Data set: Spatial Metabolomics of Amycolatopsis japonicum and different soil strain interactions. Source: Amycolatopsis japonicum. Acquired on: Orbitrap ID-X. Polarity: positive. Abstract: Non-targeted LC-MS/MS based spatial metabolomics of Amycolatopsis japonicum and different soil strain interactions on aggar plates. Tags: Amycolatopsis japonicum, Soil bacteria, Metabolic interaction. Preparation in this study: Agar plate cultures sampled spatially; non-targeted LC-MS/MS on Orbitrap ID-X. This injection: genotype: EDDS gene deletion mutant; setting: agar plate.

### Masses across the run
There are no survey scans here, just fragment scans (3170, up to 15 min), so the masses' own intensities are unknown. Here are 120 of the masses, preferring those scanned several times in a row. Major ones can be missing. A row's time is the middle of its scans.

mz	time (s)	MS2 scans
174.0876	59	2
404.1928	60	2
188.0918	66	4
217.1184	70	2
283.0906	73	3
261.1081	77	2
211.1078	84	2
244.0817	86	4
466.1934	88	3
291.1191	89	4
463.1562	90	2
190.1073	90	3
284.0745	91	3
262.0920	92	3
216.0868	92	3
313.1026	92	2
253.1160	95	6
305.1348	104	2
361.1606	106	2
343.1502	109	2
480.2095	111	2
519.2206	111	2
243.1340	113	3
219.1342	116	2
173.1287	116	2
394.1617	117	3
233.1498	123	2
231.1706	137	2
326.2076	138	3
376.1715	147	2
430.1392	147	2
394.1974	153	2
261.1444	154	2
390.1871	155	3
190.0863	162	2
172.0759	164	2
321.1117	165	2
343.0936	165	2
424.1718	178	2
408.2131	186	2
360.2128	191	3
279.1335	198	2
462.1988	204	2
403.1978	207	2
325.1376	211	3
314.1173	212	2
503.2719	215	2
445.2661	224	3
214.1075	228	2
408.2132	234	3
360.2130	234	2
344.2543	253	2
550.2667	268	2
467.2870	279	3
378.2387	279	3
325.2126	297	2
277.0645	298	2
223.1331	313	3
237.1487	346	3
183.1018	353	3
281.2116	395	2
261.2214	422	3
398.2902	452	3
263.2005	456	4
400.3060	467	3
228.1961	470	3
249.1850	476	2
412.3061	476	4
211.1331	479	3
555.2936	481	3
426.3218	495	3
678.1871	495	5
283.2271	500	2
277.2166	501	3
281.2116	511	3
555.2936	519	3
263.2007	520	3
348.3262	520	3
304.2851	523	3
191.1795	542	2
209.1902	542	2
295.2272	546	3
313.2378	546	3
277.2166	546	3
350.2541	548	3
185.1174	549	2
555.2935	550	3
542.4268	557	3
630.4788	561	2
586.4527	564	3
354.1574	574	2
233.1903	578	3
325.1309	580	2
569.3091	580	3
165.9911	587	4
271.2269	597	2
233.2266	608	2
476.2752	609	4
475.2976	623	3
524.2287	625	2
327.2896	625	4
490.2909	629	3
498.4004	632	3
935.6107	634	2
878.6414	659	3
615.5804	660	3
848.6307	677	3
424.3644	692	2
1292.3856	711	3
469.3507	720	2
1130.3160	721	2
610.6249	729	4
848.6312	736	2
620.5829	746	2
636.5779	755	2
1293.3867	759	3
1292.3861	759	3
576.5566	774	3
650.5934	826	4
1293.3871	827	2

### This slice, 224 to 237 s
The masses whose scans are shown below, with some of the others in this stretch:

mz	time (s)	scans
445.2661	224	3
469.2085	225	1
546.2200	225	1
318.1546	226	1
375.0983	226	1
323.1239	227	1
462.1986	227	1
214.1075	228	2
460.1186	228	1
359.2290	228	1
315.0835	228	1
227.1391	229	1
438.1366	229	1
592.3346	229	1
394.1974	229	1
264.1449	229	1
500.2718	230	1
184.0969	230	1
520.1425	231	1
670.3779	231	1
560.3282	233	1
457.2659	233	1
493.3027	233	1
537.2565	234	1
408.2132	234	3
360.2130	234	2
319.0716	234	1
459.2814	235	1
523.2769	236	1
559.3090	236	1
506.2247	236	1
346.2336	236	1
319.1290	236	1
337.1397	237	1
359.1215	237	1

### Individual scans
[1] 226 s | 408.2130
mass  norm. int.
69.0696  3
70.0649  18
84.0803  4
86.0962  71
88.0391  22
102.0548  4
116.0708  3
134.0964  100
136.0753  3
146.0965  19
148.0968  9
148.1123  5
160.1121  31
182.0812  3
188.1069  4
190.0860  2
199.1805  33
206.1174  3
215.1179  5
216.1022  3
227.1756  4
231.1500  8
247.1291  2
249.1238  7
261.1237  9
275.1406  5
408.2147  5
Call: Ion C20H30N3O6+, likely [M+H]+ of C20H29N3O6; structure open. This scan alone may not settle the call.
Annotated peaks: 408.2147 C20H30N3O6+ (precursor); 261.1237 C14H17N2O3+; 249.1238 C13H17N2O3+; 231.1500 C14H19N2O+; 227.1756 C12H23N2O2+; 215.1179 C13H15N2O+; 199.1805 C11H23N2O+; 160.1121 C11H14N+; 148.1123 C10H14N+; 148.0968 C6H14NO3+; 146.0965 C10H12N+; 134.0964 C9H12N+; 102.0548 C4H8NO2+; 88.0391 C3H6NO2+; 86.0962 C5H12N+; 70.0649 C4H8N+
Ranked candidates for C20H29N3O6 [M+H]+: CC(C)CC(NC(=O)CCC(NC(=O)C(N)Cc1ccccc1)C(=O)O)C(=O)O (in silico) (12%); not listed (88%)

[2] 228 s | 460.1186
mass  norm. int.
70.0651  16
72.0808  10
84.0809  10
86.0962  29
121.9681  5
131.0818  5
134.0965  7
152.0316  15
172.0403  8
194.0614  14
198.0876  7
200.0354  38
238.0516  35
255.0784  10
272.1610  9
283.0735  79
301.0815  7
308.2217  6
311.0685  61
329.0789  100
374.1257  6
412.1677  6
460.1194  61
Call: Tentative composition C16H27N3NaO7S2+.
Annotated peaks: 460.1194 C16H27N3NaO7S2+ (precursor); 374.1257 C16H24NO7S+ (loss of H3N2NaS); 329.0789 C13H17N2O6S+; 311.0685 C13H15N2O5S+; 301.0815 C10H18N2NaO5S+; 283.0735 C12H15N2O4S+; 200.0354 C6H11NNaO3S+; 198.0876 C8H12N3O3+; 194.0614 C8H13NNaOS+; 172.0403 C5H11NNaO2S+; 134.0965 C9H12N+; 131.0818 C5H11N2O2+; 86.0962 C5H12N+; 84.0809 C5H10N+; 72.0808 C4H10N+; 70.0651 C4H8N+

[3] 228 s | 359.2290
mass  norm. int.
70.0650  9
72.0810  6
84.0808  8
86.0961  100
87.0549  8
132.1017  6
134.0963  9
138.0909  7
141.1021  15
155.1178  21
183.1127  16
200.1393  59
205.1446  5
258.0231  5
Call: Tentatively Asn-Leu-Ile, CCC(C)C(NC(=O)C(CC(C)C)NC(=O)C(N)CC(N)=O)C(=O)O or a related isomer (C16H30N4O5, [M+H]+).
Annotated peaks: 200.1393 C9H18N3O2+; 183.1127 C9H15N2O2+; 155.1178 C8H15N2O+; 141.1021 C7H13N2O+; 138.0909 C8H12NO+; 134.0963 C9H12N+; 132.1017 C6H14NO2+; 87.0549 C3H7N2O+; 86.0961 C5H12N+; 84.0808 C5H10N+; 72.0810 C4H10N+; 70.0650 C4H8N+

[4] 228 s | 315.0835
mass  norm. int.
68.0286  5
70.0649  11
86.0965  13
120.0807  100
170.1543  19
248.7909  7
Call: Fragments with one fitting formula: 120.0807 C8H10N+, 86.0965 C5H12N+, 70.0649 C4H8N+. Formula candidates: C13H19N2O3S2+, score 0.22.

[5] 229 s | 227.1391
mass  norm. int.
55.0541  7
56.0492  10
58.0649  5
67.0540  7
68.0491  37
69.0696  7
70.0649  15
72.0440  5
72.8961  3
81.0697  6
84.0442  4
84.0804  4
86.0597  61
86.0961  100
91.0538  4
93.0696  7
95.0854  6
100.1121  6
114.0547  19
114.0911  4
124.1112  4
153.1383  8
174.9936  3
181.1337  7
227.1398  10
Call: [M+H]+ of C11H18N2O3. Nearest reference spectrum cyclo(L-Leu-L-4-Hyp), CC(C)CC1NC(=O)C2CC(O)CN2C1=O; the fit is partial, so an isomer is as likely.
Annotated peaks: 227.1398 C11H19N2O3+ (precursor); 181.1337 C10H17N2O+ (loss of CH2O2); 153.1383 C9H17N2+ (loss of C2H2O3); 124.1112 C8H14N+; 114.0911 C6H12NO+; 114.0547 C5H8NO2+; 93.0696 C7H9+; 86.0961 C5H12N+; 86.0597 C4H8NO+; 81.0697 C6H9+; 72.0440 C3H6NO+; 70.0649 C4H8N+; 69.0696 C5H9+; 68.0491 C4H6N+; 67.0540 C5H7+; 58.0649 C3H8N+

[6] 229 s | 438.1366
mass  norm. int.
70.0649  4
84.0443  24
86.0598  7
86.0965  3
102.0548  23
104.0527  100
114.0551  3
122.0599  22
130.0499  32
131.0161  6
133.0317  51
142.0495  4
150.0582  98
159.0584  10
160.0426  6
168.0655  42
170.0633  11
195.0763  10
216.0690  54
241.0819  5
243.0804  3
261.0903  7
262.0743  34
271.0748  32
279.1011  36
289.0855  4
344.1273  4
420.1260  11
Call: Ion C16H28N3O7S2+, likely [M+H]+ of C16H27N3O7S2; structure open.
Annotated peaks: 420.1260 C16H26N3O6S2+ (loss of H2O); 344.1273 C14H22N3O5S+ (loss of C2H6O2S); 279.1011 C10H19N2O5S+; 271.0748 C11H15N2O4S+; 262.0743 C10H16NO5S+; 261.0903 C10H17N2O4S+; 216.0690 C9H14NO3S+; 195.0763 C9H11N2O3+; 170.0633 C8H12NOS+; 168.0655 C8H10NO3+; 160.0426 C6H10NO2S+; 159.0584 C6H11N2OS+; 150.0582 C5H12NO2S+; 142.0495 C6H8NO3+; 133.0317 C5H9O2S+; 131.0161 C5H7O2S+; 130.0499 C5H8NO3+; 122.0599 C7H8NO+; 104.0527 C4H10NS+; 102.0548 C4H8NO2+; 86.0598 C4H8NO+; 84.0443 C4H6NO+; 70.0649 C4H8N+
Ranked candidates for C16H27N3O7S2 [M+H]+: CSCCC(NC(=O)CCC(NC(=O)C(CCSC)NC=O)C(=O)O)C(=O)O (in silico) (18%); not listed (82%)

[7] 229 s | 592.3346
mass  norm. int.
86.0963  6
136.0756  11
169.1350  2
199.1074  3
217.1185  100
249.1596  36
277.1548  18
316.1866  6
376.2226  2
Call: Composition C29H46N5O8+; not identified further.
Annotated peaks: 316.1866 C14H26N3O5+; 277.1548 C15H21N2O3+; 249.1596 C14H21N2O2+; 217.1185 C9H17N2O4+; 136.0756 C8H10NO+; 86.0963 C5H12N+

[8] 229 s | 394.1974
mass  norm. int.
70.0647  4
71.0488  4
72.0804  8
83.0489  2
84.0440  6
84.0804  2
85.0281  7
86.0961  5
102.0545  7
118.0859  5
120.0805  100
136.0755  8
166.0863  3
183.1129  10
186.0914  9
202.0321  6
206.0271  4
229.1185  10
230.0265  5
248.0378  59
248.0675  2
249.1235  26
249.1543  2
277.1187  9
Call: Ion C19H28N3O6+, likely [M+H]+ of C19H27N3O6; structure open.
Annotated peaks: 277.1187 C14H17N2O4+; 249.1235 C13H17N2O3+; 229.1185 C10H17N2O4+; 186.0914 C12H12NO+; 183.1129 C9H15N2O2+; 136.0755 C8H10NO+; 120.0805 C8H10N+; 118.0859 C5H12NO2+; 102.0545 C4H8NO2+; 86.0961 C5H12N+; 85.0281 C4H5O2+; 84.0440 C4H6NO+; 72.0804 C4H10N+; 70.0647 C4H8N+
Ranked candidates for C19H27N3O6 [M+H]+: Phe-Glu-Val, CC(C)C(NC(=O)C(CCC(=O)O)NC(=O)C(N)Cc1ccccc1)C(=O)O (24%); Glu-Phe-Val, CC(C)C(NC(=O)C(Cc1ccccc1)NC(=O)C(N)CCC(=O)O)C(=O)O (8%); not listed (68%)

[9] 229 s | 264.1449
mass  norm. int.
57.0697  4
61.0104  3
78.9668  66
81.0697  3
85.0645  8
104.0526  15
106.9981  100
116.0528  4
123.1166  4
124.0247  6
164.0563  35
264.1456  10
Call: Fragments with one fitting formula: 164.0563 C6H6N5O+, 85.0645 C5H9O+. Formula candidates: C12H26NOS2+, score 0.34.

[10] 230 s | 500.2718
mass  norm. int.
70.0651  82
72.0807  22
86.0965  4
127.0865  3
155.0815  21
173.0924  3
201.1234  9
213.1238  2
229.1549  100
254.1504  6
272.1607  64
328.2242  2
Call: Composition C22H38N5O8+; not identified further. Class: Polypeptides.
Annotated peaks: 272.1607 C12H22N3O4+; 254.1504 C12H20N3O3+; 229.1549 C11H21N2O3+; 201.1234 C9H17N2O3+; 155.0815 C7H11N2O2+; 72.0807 C4H10N+; 70.0651 C4H8N+

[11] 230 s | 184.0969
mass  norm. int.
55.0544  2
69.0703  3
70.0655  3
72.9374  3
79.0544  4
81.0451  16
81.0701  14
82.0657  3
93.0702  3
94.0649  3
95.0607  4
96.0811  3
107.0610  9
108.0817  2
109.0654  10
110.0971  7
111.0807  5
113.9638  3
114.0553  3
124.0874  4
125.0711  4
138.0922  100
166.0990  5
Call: Composition C9H14NO3+; not identified further. Possibly formed in the source.

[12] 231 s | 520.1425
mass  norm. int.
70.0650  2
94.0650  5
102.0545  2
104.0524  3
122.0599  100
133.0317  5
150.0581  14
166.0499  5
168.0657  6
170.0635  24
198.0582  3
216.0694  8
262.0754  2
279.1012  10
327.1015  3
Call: Tentative composition C20H30N3O9S2+.
Annotated peaks: 216.0694 C9H14NO3S+; 170.0635 C8H12NOS+; 168.0657 C8H10NO3+; 166.0499 C8H8NO3+; 150.0581 C5H12NO2S+; 133.0317 C5H9O2S+; 122.0599 C7H8NO+; 94.0650 C6H8N+

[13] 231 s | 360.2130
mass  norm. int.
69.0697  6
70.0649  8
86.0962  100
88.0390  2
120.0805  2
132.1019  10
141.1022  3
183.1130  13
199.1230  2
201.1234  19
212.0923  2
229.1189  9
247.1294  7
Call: Ion C16H30N3O6+, likely [M+H]+ of C16H29N3O6; structure open.
Annotated peaks: 247.1294 C10H19N2O5+; 229.1189 C10H17N2O4+; 201.1234 C9H17N2O3+; 183.1130 C9H15N2O2+; 132.1019 C6H14NO2+; 86.0962 C5H12N+; 70.0649 C4H8N+; 69.0697 C5H9+
Ranked candidates for C16H29N3O6 [M+H]+: Ile-Asp-Ile, CCC(C)C(N)C(=O)NC(CC(=O)O)C(=O)NC(C(=O)O)C(C)CC (13%); Leu-Asp-Ile, CCC(C)C(NC(=O)C(CC(=O)O)NC(=O)C(N)CC(C)C)C(=O)O (8%); Ile-Asp-Leu, CCC(C)C(N)C(=O)NC(CC(=O)O)C(=O)NC(CC(C)C)C(=O)O (6%); Leu-Asp-Leu, CC(C)CC(N)C(=O)NC(CC(=O)O)C(=O)NC(CC(C)C)C(=O)O (6%); not listed (67%)

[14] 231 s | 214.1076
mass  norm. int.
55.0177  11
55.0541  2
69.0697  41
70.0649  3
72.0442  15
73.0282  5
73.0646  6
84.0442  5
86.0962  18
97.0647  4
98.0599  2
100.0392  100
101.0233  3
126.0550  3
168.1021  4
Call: Tentatively 2-(3-carboxypropanoylamino)-3-methylpentanoic acid, CCC(C)C(NC(=O)CCC(=O)O)C(=O)O or a related isomer (C10H17NO5, [M+H-H2O]+).
Annotated peaks: 168.1021 C9H14NO2+ (loss of CH2O2); 100.0392 C4H6NO2+; 86.0962 C5H12N+; 84.0442 C4H6NO+; 73.0646 C4H9O+; 73.0282 C3H5O2+; 72.0442 C3H6NO+; 69.0697 C5H9+; 55.0177 C3H3O+

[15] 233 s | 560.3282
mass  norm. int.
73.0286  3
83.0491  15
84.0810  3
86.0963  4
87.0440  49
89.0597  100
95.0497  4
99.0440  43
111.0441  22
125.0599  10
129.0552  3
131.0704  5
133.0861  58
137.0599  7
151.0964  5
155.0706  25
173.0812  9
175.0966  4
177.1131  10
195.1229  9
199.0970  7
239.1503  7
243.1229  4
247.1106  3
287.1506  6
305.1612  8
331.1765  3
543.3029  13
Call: Ion C24H50NO13+, likely [M+NH4]+ of C24H46O13; structure open.
Annotated peaks: 199.0970 C10H15O4+; 195.1229 C8H19O5+; 175.0966 C8H15O4+; 173.0812 C8H13O4+; 155.0706 C8H11O3+; 151.0964 C6H15O4+; 137.0599 C8H9O2+; 133.0861 C6H13O3+; 131.0704 C6H11O3+; 125.0599 C7H9O2+; 111.0441 C6H7O2+; 99.0440 C5H7O2+; 95.0497 C6H7O+; 89.0597 C4H9O2+; 87.0440 C4H7O2+; 83.0491 C5H7O+

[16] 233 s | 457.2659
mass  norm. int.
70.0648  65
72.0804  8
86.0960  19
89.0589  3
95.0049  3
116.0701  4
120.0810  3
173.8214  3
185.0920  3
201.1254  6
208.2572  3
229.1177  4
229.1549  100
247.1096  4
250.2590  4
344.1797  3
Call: Ion C21H37N4O7+, likely [M+H]+ of C21H36N4O7; structure open. Class: Polypeptides.
Annotated peaks: 229.1549 C11H21N2O3+; 86.0960 C5H12N+; 72.0804 C4H10N+; 70.0648 C4H8N+

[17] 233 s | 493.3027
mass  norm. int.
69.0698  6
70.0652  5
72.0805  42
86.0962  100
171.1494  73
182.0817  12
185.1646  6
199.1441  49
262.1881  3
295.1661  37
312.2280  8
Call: Ion C25H41N4O6+, likely [M+H]+ of C25H40N4O6; structure open.
Annotated peaks: 312.2280 C16H30N3O3+; 295.1661 C15H23N2O4+; 199.1441 C10H19N2O2+; 185.1646 C10H21N2O+; 182.0817 C9H12NO3+; 171.1494 C9H19N2O+; 86.0962 C5H12N+; 72.0805 C4H10N+; 70.0652 C4H8N+; 69.0698 C5H9+
Ranked candidates for C25H40N4O6 [M+H]+: CCC(C)C(NC(=O)C(NC(=O)C(N)C(C)C)C(C)C)C(=O)NC(Cc1ccc(O)cc1)C(=O)O (in silico) (13%); CC(C)CC(NC(=O)C(NC(=O)C(N)C(C)C)C(C)C)C(=O)NC(Cc1ccc(O)cc1)C(=O)O (in silico) (4%); not listed (83%)

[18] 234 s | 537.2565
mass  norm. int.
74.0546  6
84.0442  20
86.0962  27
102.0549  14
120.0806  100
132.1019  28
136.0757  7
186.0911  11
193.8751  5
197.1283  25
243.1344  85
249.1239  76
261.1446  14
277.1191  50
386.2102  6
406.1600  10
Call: Ion C25H37N4O9+, likely [M+H]+ of C25H36N4O9; structure open.
Annotated peaks: 406.1600 C19H24N3O7+; 261.1446 C11H21N2O5+; 249.1239 C13H17N2O3+; 243.1344 C11H19N2O4+; 197.1283 C10H17N2O2+; 186.0911 C12H12NO+; 136.0757 C8H10NO+; 132.1019 C6H14NO2+; 120.0806 C8H10N+; 102.0549 C4H8NO2+; 86.0962 C5H12N+; 84.0442 C4H6NO+
Ranked candidates for C25H36N4O9 [M+H]+: CCC(C)C(NC(=O)C(CCC(=O)O)NC(=O)C(CCC(=O)O)NC(=O)C(N)Cc1ccccc1)C(=O)O (11%); CC(C)CC(NC(=O)C(CCC(=O)O)NC(=O)C(Cc1ccccc1)NC(=O)C(N)CCC(=O)O)C(=O)O (in silico) (5%); CCC(C)C(NC(=O)C(CCC(=O)O)NC(=O)C(Cc1ccccc1)NC(=O)C(N)CCC(=O)O)C(=O)O (in silico) (3%); CC(C)CC(NC(=O)C(CCC(=O)O)NC(=O)C(CCC(=O)O)NC(=O)C(N)Cc1ccccc1)C(=O)O (in silico) (3%); not listed (78%)

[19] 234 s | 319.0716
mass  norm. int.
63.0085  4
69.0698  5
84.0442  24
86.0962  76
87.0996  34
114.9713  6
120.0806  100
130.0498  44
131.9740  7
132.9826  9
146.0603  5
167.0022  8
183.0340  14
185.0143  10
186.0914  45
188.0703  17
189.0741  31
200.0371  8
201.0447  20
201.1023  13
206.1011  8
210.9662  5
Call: Fragments with one fitting formula: 130.0498 C5H8NO3+, 86.0962 C5H12N+, 84.0442 C4H6NO+, 69.0698 C5H9+.

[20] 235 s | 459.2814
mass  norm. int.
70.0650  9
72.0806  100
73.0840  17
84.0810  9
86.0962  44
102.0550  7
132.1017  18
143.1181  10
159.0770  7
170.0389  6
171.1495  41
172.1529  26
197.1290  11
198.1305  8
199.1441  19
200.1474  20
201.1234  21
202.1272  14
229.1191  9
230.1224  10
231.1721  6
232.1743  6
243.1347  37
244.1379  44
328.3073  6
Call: Ion C21H39N4O7+, likely [M+H]+ of C21H38N4O7; structure open.
Annotated peaks: 201.1234 C9H17N2O3+; 199.1441 C10H19N2O2+; 197.1290 C10H17N2O2+; 171.1495 C9H19N2O+; 159.0770 C6H11N2O3+; 143.1181 C7H15N2O+; 132.1017 C6H14NO2+; 102.0550 C4H8NO2+; 86.0962 C5H12N+; 84.0810 C5H10N+; 72.0806 C4H10N+; 70.0650 C4H8N+
Ranked candidates for C21H38N4O7 [M+H]+: CC(C)CC(NC(=O)C(CCC(=O)O)NC(=O)C(NC(=O)C(N)C(C)C)C(C)C)C(=O)O (in silico) (13%); CCC(C)C(NC(=O)C(CCC(=O)O)NC(=O)C(NC(=O)C(N)C(C)C)C(C)C)C(=O)O (in silico) (3%); not listed (84%)

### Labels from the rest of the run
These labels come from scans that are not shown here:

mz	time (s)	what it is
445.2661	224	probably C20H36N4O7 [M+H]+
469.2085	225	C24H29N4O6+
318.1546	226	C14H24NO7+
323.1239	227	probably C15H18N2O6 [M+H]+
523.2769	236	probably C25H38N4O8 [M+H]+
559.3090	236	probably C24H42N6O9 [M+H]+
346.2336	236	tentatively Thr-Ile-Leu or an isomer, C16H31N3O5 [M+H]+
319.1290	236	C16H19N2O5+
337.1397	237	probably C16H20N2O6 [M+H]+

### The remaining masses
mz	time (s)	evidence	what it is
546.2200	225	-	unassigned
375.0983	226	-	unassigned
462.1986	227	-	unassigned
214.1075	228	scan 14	tentatively 2-(3-carboxypropanoylamino)-3-methylpentanoic acid or an isomer, C10H17NO5 [M+H-H2O]+
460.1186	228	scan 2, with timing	probably [M+Na]+ of the molecule that gives 438.1366 (C16H27N3O7S2)
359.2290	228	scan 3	tentatively Asn-Leu-Ile or an isomer, C16H30N4O5 [M+H]+
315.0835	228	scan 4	unassigned
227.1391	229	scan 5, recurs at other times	tentatively cyclo(L-Leu-L-4-Hyp) or an isomer, C11H18N2O3 [M+H]+ (perhaps background, or a peak's tail)
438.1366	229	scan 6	probably C16H27N3O7S2 [M+H]+
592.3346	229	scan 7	C29H46N5O8+
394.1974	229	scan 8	probably C19H27N3O6 [M+H]+
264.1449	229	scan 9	unassigned
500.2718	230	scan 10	C22H38N5O8+
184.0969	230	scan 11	probably C9H14NO3+
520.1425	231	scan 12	tentatively C20H30N3O9S2+
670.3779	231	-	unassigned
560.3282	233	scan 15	probably C24H46O13 [M+NH4]+, in a PEG-type series, so probably a contaminant
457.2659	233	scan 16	probably C21H36N4O7 [M+H]+
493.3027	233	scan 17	probably C25H40N4O6 [M+H]+
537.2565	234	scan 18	probably C25H36N4O9 [M+H]+
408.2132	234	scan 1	probably C20H29N3O6 [M+H]+
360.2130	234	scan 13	probably C16H29N3O6 [M+H]+
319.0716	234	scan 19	unassigned
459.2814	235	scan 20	probably C21H38N4O7 [M+H]+
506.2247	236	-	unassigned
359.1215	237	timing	probably [M+Na]+ of the molecule that gives 337.1397 (C16H20N2O6)

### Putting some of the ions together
- At 229 s, 2 masses probably come from one molecule, C16H27N3O7S2: 438.1366 [M+H]+ and 460.1186 [M+Na]+.
- At 237 s, 2 masses probably come from one molecule, C16H20N2O6: 337.1397 [M+H]+ and 359.1215 [M+Na]+.